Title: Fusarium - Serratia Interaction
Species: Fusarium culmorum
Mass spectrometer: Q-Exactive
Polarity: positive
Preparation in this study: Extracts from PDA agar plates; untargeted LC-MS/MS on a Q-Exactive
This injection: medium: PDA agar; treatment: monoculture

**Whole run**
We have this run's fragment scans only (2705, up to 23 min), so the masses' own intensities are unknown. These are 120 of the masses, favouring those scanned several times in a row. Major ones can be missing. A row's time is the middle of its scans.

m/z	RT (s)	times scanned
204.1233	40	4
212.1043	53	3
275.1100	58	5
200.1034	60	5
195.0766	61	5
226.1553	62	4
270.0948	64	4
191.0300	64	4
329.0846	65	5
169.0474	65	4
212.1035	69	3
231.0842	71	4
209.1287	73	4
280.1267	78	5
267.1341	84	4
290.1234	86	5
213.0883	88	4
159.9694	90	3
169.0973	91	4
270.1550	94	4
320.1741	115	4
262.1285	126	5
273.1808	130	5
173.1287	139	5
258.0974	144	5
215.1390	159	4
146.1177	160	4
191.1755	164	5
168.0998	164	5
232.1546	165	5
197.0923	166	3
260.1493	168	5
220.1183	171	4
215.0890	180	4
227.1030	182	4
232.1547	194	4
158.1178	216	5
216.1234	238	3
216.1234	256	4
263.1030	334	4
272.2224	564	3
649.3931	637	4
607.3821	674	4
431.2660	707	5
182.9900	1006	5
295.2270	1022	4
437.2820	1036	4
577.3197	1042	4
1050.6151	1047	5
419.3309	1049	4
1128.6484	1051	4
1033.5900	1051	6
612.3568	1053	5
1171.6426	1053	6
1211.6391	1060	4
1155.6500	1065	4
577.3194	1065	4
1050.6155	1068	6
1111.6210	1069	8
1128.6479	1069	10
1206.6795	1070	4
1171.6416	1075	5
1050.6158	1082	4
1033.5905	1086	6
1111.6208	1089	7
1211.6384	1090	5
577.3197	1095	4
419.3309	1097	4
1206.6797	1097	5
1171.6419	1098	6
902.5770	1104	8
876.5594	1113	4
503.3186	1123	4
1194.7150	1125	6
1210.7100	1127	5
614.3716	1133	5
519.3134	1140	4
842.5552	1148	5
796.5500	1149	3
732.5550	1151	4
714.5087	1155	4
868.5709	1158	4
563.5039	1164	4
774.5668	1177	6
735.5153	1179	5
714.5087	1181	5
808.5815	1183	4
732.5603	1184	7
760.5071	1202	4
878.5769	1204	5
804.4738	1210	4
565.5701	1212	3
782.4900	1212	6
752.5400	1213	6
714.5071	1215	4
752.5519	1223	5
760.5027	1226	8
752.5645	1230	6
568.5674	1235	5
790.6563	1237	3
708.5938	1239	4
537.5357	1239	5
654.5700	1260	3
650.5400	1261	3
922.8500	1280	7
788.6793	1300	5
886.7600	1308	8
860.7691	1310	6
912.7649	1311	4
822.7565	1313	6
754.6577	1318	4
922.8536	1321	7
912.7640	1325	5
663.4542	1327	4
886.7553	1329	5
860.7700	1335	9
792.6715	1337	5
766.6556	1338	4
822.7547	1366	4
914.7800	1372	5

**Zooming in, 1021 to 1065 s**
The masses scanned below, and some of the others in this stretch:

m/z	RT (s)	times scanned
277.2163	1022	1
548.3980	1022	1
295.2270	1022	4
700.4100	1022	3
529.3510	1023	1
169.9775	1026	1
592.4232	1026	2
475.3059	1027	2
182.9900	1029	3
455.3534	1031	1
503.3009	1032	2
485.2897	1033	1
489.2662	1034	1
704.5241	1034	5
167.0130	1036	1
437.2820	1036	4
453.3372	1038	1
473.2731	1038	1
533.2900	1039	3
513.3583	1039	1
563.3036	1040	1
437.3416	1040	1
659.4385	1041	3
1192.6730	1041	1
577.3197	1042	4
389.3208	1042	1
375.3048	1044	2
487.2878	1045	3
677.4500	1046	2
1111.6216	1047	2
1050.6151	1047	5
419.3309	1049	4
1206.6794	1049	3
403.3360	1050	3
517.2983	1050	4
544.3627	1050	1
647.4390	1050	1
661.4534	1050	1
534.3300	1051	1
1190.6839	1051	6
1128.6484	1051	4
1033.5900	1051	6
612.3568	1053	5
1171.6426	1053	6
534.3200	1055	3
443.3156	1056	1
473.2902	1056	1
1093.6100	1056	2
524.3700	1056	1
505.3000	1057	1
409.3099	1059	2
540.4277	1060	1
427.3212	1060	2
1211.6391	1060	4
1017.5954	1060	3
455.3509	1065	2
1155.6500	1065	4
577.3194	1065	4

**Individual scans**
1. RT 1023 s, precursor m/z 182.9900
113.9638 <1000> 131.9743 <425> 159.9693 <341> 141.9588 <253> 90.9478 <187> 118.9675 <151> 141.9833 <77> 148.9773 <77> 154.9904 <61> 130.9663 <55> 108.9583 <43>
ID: Reads as inorganic or metal-containing ion.

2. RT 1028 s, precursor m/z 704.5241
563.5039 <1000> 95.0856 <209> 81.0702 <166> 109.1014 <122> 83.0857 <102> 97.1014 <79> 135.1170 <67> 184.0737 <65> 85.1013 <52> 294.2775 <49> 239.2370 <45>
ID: Ion formula C38H75NO8P+; adduct and structure open. Likely class: Glycerophospholipids.
Peaks: m/z 563.5039 C36H67O4+ (loss of C2H8NO4P) | m/z 239.2370 C16H31O+ | m/z 184.0737 C5H15NO4P+ | m/z 135.1170 C10H15+ | m/z 109.1014 C8H13+ | m/z 97.1014 C7H13+ | m/z 95.0856 C7H11+ | m/z 85.1013 C6H13+ | m/z 83.0857 C6H11+ | m/z 81.0702 C6H9+

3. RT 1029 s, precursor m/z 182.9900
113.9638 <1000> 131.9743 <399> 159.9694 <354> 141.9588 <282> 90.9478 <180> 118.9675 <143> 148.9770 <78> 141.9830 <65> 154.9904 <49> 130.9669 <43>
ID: Reads as inorganic or metal-containing ion.

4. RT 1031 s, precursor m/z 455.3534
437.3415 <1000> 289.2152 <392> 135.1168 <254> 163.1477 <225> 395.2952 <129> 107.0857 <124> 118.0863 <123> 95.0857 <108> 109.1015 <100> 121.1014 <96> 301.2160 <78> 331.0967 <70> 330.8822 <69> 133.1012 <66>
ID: Ion formula C30H47O3+; adduct and structure open.
Peaks: m/z 437.3415 C30H45O2+ (loss of H2O) | m/z 395.2952 C27H39O2+ (loss of C3H8O) | m/z 301.2160 C20H29O2+ (loss of C10H18O) | m/z 289.2152 C19H29O2+ (loss of C11H18O) | m/z 163.1477 C12H19+ | m/z 135.1168 C10H15+ | m/z 133.1012 C10H13+ | m/z 121.1014 C9H13+ | m/z 109.1015 C8H13+ | m/z 107.0857 C8H11+ | m/z 95.0857 C7H11+

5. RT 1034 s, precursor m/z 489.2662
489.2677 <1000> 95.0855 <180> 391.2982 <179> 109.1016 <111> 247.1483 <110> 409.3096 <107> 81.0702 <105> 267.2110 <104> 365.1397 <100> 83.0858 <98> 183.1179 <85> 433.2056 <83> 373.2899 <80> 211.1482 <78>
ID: Neutral losses: SO3 to 409.3096. Fragments with one fitting formula: 109.1016 C8H13+, 95.0855 C7H11+, 83.0858 C6H11+, 81.0702 C6H9+. Ranked ion formulas (unconfirmed): C28H41O5S+ 0.15.

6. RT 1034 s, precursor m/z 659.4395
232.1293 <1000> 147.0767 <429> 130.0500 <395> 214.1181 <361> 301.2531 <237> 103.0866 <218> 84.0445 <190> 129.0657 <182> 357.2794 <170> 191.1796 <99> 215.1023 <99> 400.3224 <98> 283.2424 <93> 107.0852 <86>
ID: [M+H]+ of C36H58N4O7; a weak lead is Fusaristatin A, C=C1NC(=O)C(C)C(CCC(C)C(=O)C=CC(C)=CCCC(C)CCCCCC)OC(=O)C(CCC(N)=O)NC(=O)C(C)CNC1=O or something close to it.
Peaks: m/z 400.3224 C26H42NO2+ | m/z 357.2794 C24H37O2+ | m/z 301.2531 C21H33O+ | m/z 283.2424 C21H31+ | m/z 232.1293 C9H18N3O4+ | m/z 215.1023 C9H15N2O4+ | m/z 214.1181 C9H16N3O3+ | m/z 191.1796 C14H23+ | m/z 147.0767 C5H11N2O3+ | m/z 130.0500 C5H8NO3+ | m/z 129.0657 C5H9N2O2+ | m/z 107.0852 C8H11+ | m/z 103.0866 C4H11N2O+ | m/z 84.0445 C4H6NO+
Structure candidates for C36H58N4O7 [M+H]+, most likely first: 0.21 Fusaristatin A, C=C1NC(=O)C(C)C(CCC(C)C(=O)C=CC(C)=CCCC(C)CCCCCC)OC(=O)C(CCC(N)=O)NC(=O)C(C)CNC1=O | 0.79 something else

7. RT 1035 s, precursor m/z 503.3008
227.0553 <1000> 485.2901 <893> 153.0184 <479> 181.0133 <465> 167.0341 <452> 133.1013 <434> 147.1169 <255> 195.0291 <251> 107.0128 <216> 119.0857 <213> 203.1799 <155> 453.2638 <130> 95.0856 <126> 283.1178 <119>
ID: Ion formula C29H43O7+; adduct and structure open.
Peaks: m/z 485.2901 C29H41O6+ (loss of H2O) | m/z 453.2638 C28H37O5+ | m/z 283.1178 C14H19O6+ | m/z 227.0553 C10H11O6+ | m/z 203.1799 C15H23+ | m/z 195.0291 C9H7O5+ | m/z 181.0133 C8H5O5+ | m/z 167.0341 C8H7O4+ | m/z 153.0184 C7H5O4+ | m/z 147.1169 C11H15+ | m/z 133.1013 C10H13+ | m/z 119.0857 C9H11+ | m/z 95.0856 C7H11+

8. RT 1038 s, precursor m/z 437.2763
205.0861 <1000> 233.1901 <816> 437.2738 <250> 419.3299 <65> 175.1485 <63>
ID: Ranked ion formulas (unconfirmed): C22H37N4O5+ 0.20.

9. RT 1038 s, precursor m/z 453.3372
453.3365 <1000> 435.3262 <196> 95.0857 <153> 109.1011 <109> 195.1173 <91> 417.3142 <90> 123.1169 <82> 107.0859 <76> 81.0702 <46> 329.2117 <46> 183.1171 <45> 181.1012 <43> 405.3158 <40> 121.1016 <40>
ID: Ion formula C30H45O3+; adduct and structure open.
Peaks: m/z 453.3365 precursor | m/z 435.3262 C30H43O2+ (loss of H2O) | m/z 417.3142 C30H41O+ (loss of 2 H2O) | m/z 405.3158 C29H41O+ (loss of CH4O2) | m/z 329.2117 C21H29O3+ (loss of C9H16) | m/z 195.1173 C15H15+ | m/z 183.1171 C14H15+ | m/z 181.1012 C14H13+ | m/z 123.1169 C9H15+ | m/z 121.1016 C9H13+ | m/z 109.1011 C8H13+ | m/z 107.0859 C8H11+ | m/z 95.0857 C7H11+ | m/z 81.0702 C6H9+

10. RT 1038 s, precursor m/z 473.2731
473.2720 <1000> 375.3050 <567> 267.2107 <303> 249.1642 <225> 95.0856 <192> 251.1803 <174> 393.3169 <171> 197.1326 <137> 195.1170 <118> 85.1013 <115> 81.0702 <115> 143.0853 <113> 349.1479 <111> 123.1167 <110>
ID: Neutral losses: SO3 to 393.3169. Ranked ion formulas (unconfirmed): C28H41O4S+ 0.71. The first would be C28H40O4S as [M+H]+. Under C28H41O4S+: fragment formulas: 393.3169 C28H41O+, 375.3050 C28H39+, 349.1479 C19H25O4S+, 267.2107 C20H27+, 251.1803 C19H23+, 249.1642 C19H21+, 197.1326 C15H17+, 195.1170 C15H15+, 143.0853 C11H11+, 123.1167 C9H15+, 95.0856 C7H11+, 85.1013 C6H13+, 81.0702 C6H9+.

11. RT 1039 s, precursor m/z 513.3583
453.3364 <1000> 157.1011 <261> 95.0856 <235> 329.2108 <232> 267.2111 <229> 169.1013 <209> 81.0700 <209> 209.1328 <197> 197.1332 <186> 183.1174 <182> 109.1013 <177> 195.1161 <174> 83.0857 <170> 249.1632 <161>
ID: Ion formula C32H49O5+; adduct and structure open.
Peaks: m/z 453.3364 C30H45O3+ (loss of C2H4O2) | m/z 329.2108 C21H29O3+ (loss of C11H20O2) | m/z 267.2111 C20H27+ | m/z 249.1632 C19H21+ | m/z 209.1328 C16H17+ | m/z 197.1332 C15H17+ | m/z 195.1161 C15H15+ | m/z 183.1174 C14H15+ | m/z 169.1013 C13H13+ | m/z 157.1011 C12H13+ | m/z 109.1013 C8H13+ | m/z 95.0856 C7H11+ | m/z 83.0857 C6H11+ | m/z 81.0700 C6H9+

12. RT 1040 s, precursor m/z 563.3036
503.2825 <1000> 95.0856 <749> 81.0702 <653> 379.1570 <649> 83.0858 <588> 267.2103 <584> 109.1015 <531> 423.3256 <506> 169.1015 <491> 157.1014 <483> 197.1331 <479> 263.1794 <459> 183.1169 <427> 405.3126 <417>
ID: Neutral losses: C2H4O2 to 503.2825. Fragments with one fitting formula: 169.1015 C13H13+, 157.1014 C12H13+, 109.1015 C8H13+, 95.0856 C7H11+, 83.0858 C6H11+, 81.0702 C6H9+. Ranked ion formulas (unconfirmed): C31H47O7S+ 0.16.

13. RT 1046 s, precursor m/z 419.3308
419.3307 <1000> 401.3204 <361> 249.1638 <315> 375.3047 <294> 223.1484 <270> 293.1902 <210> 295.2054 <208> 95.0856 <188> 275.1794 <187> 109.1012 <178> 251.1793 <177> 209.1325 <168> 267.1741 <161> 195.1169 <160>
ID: Ion formula C30H43O+; adduct and structure open.
Peaks: m/z 419.3307 precursor | m/z 401.3204 C30H41+ (loss of H2O) | m/z 375.3047 C28H39+ (loss of C2H4O) | m/z 295.2054 C21H27O+ (loss of C9H16) | m/z 293.1902 C21H25O+ (loss of C9H18) | m/z 275.1794 C21H23+ (loss of C9H20O) | m/z 267.1741 C19H23O+ (loss of C11H20) | m/z 251.1793 C19H23+ (loss of C11H20O) | m/z 249.1638 C19H21+ (loss of C11H22O) | m/z 223.1484 C17H19+ (loss of C13H24O) | m/z 209.1325 C16H17+ | m/z 195.1169 C15H15+ | m/z 109.1012 C8H13+ | m/z 95.0856 C7H11+

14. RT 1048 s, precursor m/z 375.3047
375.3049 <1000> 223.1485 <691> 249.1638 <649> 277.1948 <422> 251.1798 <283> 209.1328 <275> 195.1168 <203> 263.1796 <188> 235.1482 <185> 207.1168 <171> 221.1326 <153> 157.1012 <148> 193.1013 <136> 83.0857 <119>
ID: Ion formula C28H39+; adduct and structure open.
Peaks: m/z 375.3049 precursor | m/z 277.1948 C21H25+ (loss of C7H14) | m/z 263.1796 C20H23+ (loss of C8H16) | m/z 251.1798 C19H23+ (loss of C9H16) | m/z 249.1638 C19H21+ (loss of C9H18) | m/z 235.1482 C18H19+ (loss of C10H20) | m/z 223.1485 C17H19+ (loss of C11H20) | m/z 221.1326 C17H17+ (loss of C11H22) | m/z 209.1328 C16H17+ (loss of C12H22) | m/z 207.1168 C16H15+ (loss of C12H24) | m/z 195.1168 C15H15+ (loss of C13H24) | m/z 193.1013 C15H13+ (loss of C13H26) | m/z 157.1012 C12H13+ | m/z 83.0857 C6H11+

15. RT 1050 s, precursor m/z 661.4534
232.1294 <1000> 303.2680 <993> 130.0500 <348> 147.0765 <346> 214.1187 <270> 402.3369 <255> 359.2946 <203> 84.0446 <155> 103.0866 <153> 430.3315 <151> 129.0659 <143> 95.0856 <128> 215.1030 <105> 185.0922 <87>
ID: Likely formula C36H60N4O7 ([M+H]+, ion C36H61N4O7+).
Peaks: m/z 430.3315 C27H44NO3+ | m/z 402.3369 C26H44NO2+ | m/z 359.2946 C24H39O2+ | m/z 303.2680 C21H35O+ | m/z 232.1294 C9H18N3O4+ | m/z 215.1030 C9H15N2O4+ | m/z 214.1187 C9H16N3O3+ | m/z 185.0922 C8H13N2O3+ | m/z 147.0765 C5H11N2O3+ | m/z 130.0500 C5H8NO3+ | m/z 129.0659 C5H9N2O2+ | m/z 103.0866 C4H11N2O+ | m/z 95.0856 C7H11+ | m/z 84.0446 C4H6NO+
Structure candidates for C36H60N4O7 [M+H]+, most likely first: 0.13 CCCCCCC(C)CCC=C(C)C=CC(=O)C(C)CCC1OC(=O)C(CCC(N)=O)NC(=O)C(C)CNC(=O)C(C)NC(=O)C1C (in silico) | 0.03 C=C1NC(=O)C(C)C(CCC(C)C(=O)C=CC(C)CCC(C)CCCCCCC)OC(=O)C(CCC(N)=O)NC(=O)C(C)CNC1=O (in silico) | 0.84 something else

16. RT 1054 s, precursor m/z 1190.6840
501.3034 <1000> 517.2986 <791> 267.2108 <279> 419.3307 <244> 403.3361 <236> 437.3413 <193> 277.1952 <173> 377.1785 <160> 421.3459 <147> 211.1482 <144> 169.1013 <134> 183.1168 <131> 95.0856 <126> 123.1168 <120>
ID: Fragments with one fitting formula: 169.1013 C13H13+, 123.1168 C9H15+, 95.0856 C7H11+.

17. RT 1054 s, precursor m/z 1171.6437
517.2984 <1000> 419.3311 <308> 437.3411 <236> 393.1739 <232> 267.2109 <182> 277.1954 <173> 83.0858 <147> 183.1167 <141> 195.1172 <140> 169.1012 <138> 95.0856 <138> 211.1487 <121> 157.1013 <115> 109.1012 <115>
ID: Fragments with one fitting formula: 169.1012 C13H13+, 157.1013 C12H13+, 109.1012 C8H13+, 95.0856 C7H11+, 83.0858 C6H11+.

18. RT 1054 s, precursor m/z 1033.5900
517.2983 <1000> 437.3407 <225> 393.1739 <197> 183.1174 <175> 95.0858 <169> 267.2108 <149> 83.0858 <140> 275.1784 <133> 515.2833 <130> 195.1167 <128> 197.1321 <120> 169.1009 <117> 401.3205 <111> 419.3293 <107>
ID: The ion at 517.2983 would be the monomer if this is a proton-bound dimer. Fragments with one fitting formula: 169.1009 C13H13+, 95.0858 C7H11+, 83.0858 C6H11+.

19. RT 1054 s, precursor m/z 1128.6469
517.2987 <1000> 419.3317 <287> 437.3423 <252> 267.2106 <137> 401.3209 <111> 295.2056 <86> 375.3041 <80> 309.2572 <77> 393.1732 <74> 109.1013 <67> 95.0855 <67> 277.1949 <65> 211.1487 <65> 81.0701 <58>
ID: Fragments with one fitting formula: 109.1013 C8H13+, 95.0855 C7H11+, 81.0701 C6H9+.

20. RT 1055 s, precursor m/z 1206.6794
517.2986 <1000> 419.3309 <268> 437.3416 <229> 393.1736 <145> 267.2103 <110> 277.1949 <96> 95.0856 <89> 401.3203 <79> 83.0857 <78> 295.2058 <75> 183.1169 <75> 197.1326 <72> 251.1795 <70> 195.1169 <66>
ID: Likely formula C32H50O8S ([2M+NH4]+, ion C64H104NO16S2+). This ion alone may not settle the call.
Peaks: m/z 437.3416 C30H45O2+ | m/z 419.3309 C30H43O+ | m/z 401.3203 C30H41+ | m/z 393.1736 C21H29O5S+ | m/z 295.2058 C21H27O+ | m/z 277.1949 C21H25+ | m/z 267.2103 C20H27+ | m/z 251.1795 C19H23+ | m/z 197.1326 C15H17+ | m/z 195.1169 C15H15+ | m/z 183.1169 C14H15+ | m/z 95.0856 C7H11+ | m/z 83.0857 C6H11+

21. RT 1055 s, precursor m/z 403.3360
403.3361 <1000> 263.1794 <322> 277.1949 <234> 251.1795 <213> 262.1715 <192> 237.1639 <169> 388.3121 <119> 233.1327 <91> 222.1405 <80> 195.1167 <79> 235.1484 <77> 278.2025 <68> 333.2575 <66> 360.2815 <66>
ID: Ranked ion formulas (unconfirmed): C30H43+ 0.89. Under C30H43+: assigned product ions: 333.2575 C25H33+, 277.1949 C21H25+, 263.1794 C20H23+, 251.1795 C19H23+, 237.1639 C18H21+, 235.1484 C18H19+, 233.1327 C18H17+, 195.1167 C15H15+.

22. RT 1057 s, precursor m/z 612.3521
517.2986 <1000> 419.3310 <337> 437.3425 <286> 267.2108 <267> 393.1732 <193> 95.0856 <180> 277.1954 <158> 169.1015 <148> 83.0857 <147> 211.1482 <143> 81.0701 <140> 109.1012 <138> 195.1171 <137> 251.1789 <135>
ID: Comes out with scan 20, and together they fit one molecule, C32H50O8S, as [2M+NH4]+ there and [M+NH4]+ here. From this scan alone: Fragments with one fitting formula: 169.1015 C13H13+, 109.1012 C8H13+, 95.0856 C7H11+, 83.0857 C6H11+, 81.0701 C6H9+. Ranked ion formulas (unconfirmed): C28H55NO11P+ 0.49.

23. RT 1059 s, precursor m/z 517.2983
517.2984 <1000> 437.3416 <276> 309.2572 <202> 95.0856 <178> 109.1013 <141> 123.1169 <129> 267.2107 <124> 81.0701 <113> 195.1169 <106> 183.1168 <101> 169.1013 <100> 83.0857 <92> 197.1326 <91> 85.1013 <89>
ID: Neutral losses: SO3 to 437.3416. Ranked ion formulas (unconfirmed): C30H45O5S+ 0.77. The first would be C30H44O5S as [M+H]+. Under C30H45O5S+: fragment formulas: 437.3416 C30H45O2+, 309.2572 C23H33+, 267.2107 C20H27+, 197.1326 C15H17+, 195.1169 C15H15+, 183.1168 C14H15+, 169.1013 C13H13+, 123.1169 C9H15+, 109.1013 C8H13+, 95.0856 C7H11+, 85.1013 C6H13+, 83.0857 C6H11+, 81.0701 C6H9+.

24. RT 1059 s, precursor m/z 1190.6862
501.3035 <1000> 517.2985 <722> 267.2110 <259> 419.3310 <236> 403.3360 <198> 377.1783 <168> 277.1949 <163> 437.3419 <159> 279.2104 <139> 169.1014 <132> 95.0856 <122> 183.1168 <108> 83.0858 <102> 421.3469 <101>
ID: Fragments with one fitting formula: 169.1014 C13H13+, 95.0856 C7H11+, 83.0858 C6H11+.

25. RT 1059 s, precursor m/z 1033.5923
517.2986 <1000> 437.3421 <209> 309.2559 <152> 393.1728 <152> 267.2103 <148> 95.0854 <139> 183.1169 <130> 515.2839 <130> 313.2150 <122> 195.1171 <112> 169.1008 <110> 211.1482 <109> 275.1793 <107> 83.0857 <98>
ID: The ion at 517.2986 would be the monomer if this is a proton-bound dimer. Fragments with one fitting formula: 169.1008 C13H13+, 95.0854 C7H11+, 83.0857 C6H11+.

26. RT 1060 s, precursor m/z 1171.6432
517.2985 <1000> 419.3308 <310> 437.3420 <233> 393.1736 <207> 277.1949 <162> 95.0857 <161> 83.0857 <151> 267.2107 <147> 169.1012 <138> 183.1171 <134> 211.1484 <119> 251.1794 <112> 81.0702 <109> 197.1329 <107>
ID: Fragments with one fitting formula: 169.1012 C13H13+, 95.0857 C7H11+, 83.0857 C6H11+, 81.0702 C6H9+.

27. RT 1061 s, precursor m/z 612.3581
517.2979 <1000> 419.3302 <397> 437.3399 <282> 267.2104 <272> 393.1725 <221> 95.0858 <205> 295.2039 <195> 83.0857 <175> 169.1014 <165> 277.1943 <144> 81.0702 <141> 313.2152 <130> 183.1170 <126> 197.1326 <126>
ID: Comes out with scan 20, and together they fit one molecule, C32H50O8S, as [2M+NH4]+ there and [M+NH4]+ here. That would make the ion C32H54NO8S+.
Peaks: m/z 517.2979 C30H45O5S+ | m/z 437.3399 C30H45O2+ | m/z 419.3302 C30H43O+ | m/z 393.1725 C21H29O5S+ | m/z 313.2152 C21H29O2+ | m/z 277.1943 C21H25+ | m/z 267.2104 C20H27+ | m/z 197.1326 C15H17+ | m/z 183.1170 C14H15+ | m/z 169.1014 C13H13+ | m/z 95.0858 C7H11+ | m/z 83.0857 C6H11+ | m/z 81.0702 C6H9+
Structure candidates for C32H50O8S [M+NH4]+, most likely first: 0.45 Integracide A, C=C(CCC(C)C1CC=C2C3=C(C(O)C(OC(C)=O)C21C)C1(C)CC(O)C(OS(=O)(=O)O)C(C)(C)C1CC3)C(C)C | 0.06 CC(=O)OC=C(CCC(C)C1CC=C2C3=C(C(O)CC21C)C1(C)CC(O)C(OS(=O)(=O)O)C(C)(C)C1CC3)C(C)C | 0.49 something else

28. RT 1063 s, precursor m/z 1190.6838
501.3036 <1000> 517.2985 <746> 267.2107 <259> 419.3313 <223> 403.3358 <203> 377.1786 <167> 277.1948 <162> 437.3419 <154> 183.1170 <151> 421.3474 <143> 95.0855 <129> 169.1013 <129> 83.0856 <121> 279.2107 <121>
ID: Fragments with one fitting formula: 169.1013 C13H13+, 95.0855 C7H11+, 83.0856 C6H11+.

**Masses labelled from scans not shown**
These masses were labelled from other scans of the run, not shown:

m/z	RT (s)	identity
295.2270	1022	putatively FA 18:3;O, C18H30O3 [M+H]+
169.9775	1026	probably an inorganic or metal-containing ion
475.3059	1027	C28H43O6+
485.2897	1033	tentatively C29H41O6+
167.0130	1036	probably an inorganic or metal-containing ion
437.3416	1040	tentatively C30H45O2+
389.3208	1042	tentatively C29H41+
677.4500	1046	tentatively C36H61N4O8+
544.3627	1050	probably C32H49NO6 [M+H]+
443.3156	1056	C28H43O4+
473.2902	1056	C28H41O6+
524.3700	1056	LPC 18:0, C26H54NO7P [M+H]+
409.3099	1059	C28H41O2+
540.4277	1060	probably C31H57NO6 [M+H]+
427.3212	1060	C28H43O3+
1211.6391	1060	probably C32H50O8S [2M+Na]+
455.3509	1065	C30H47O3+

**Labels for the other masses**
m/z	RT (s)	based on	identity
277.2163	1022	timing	probably [M+H-H2O]+ of the molecule that gives 295.2270 (putatively FA 18:3;O)
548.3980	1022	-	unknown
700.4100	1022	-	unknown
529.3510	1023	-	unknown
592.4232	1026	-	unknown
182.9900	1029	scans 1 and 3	probably an inorganic or metal-containing ion
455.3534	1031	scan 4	C30H47O3+
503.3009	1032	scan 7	C29H43O7+
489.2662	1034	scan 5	unknown
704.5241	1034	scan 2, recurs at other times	C38H75NO8P+ (perhaps background, or a peak's tail)
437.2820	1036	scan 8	unknown
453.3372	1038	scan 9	C30H45O3+
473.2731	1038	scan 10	unknown
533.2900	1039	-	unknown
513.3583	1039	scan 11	C32H49O5+
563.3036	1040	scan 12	unknown
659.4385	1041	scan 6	tentatively Fusaristatin A or an isomer, C36H58N4O7 [M+H]+
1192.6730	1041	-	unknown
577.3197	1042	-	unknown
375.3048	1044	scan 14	C28H39+
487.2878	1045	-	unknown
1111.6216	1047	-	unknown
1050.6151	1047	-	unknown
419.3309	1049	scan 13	C30H43O+
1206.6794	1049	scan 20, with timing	probably [2M+NH4]+ of the molecule that gives 612.3568 (C32H50O8S)
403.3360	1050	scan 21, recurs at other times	unknown (perhaps background, or a peak's tail)
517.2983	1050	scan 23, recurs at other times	unknown (perhaps background, or a peak's tail)
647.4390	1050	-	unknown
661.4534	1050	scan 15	probably C36H60N4O7 [M+H]+
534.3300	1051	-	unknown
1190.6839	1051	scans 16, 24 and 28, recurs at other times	unknown (perhaps background, or a peak's tail)
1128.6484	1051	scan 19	unknown
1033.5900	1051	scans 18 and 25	unknown
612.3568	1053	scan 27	probably C32H50O8S [M+NH4]+
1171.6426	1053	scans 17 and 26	unknown
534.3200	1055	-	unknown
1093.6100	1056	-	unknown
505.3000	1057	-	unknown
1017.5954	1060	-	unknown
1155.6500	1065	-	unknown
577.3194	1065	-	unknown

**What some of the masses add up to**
- At 1022 s, 2 masses probably come from one molecule, putatively FA 18:3;O (C18H30O3): 295.2270 [M+H]+ and 277.2163 [M+H-H2O]+.
- At 1053 s, 2 masses probably come from one molecule, C32H50O8S: 612.3568 [M+NH4]+ and 1206.6794 [2M+NH4]+.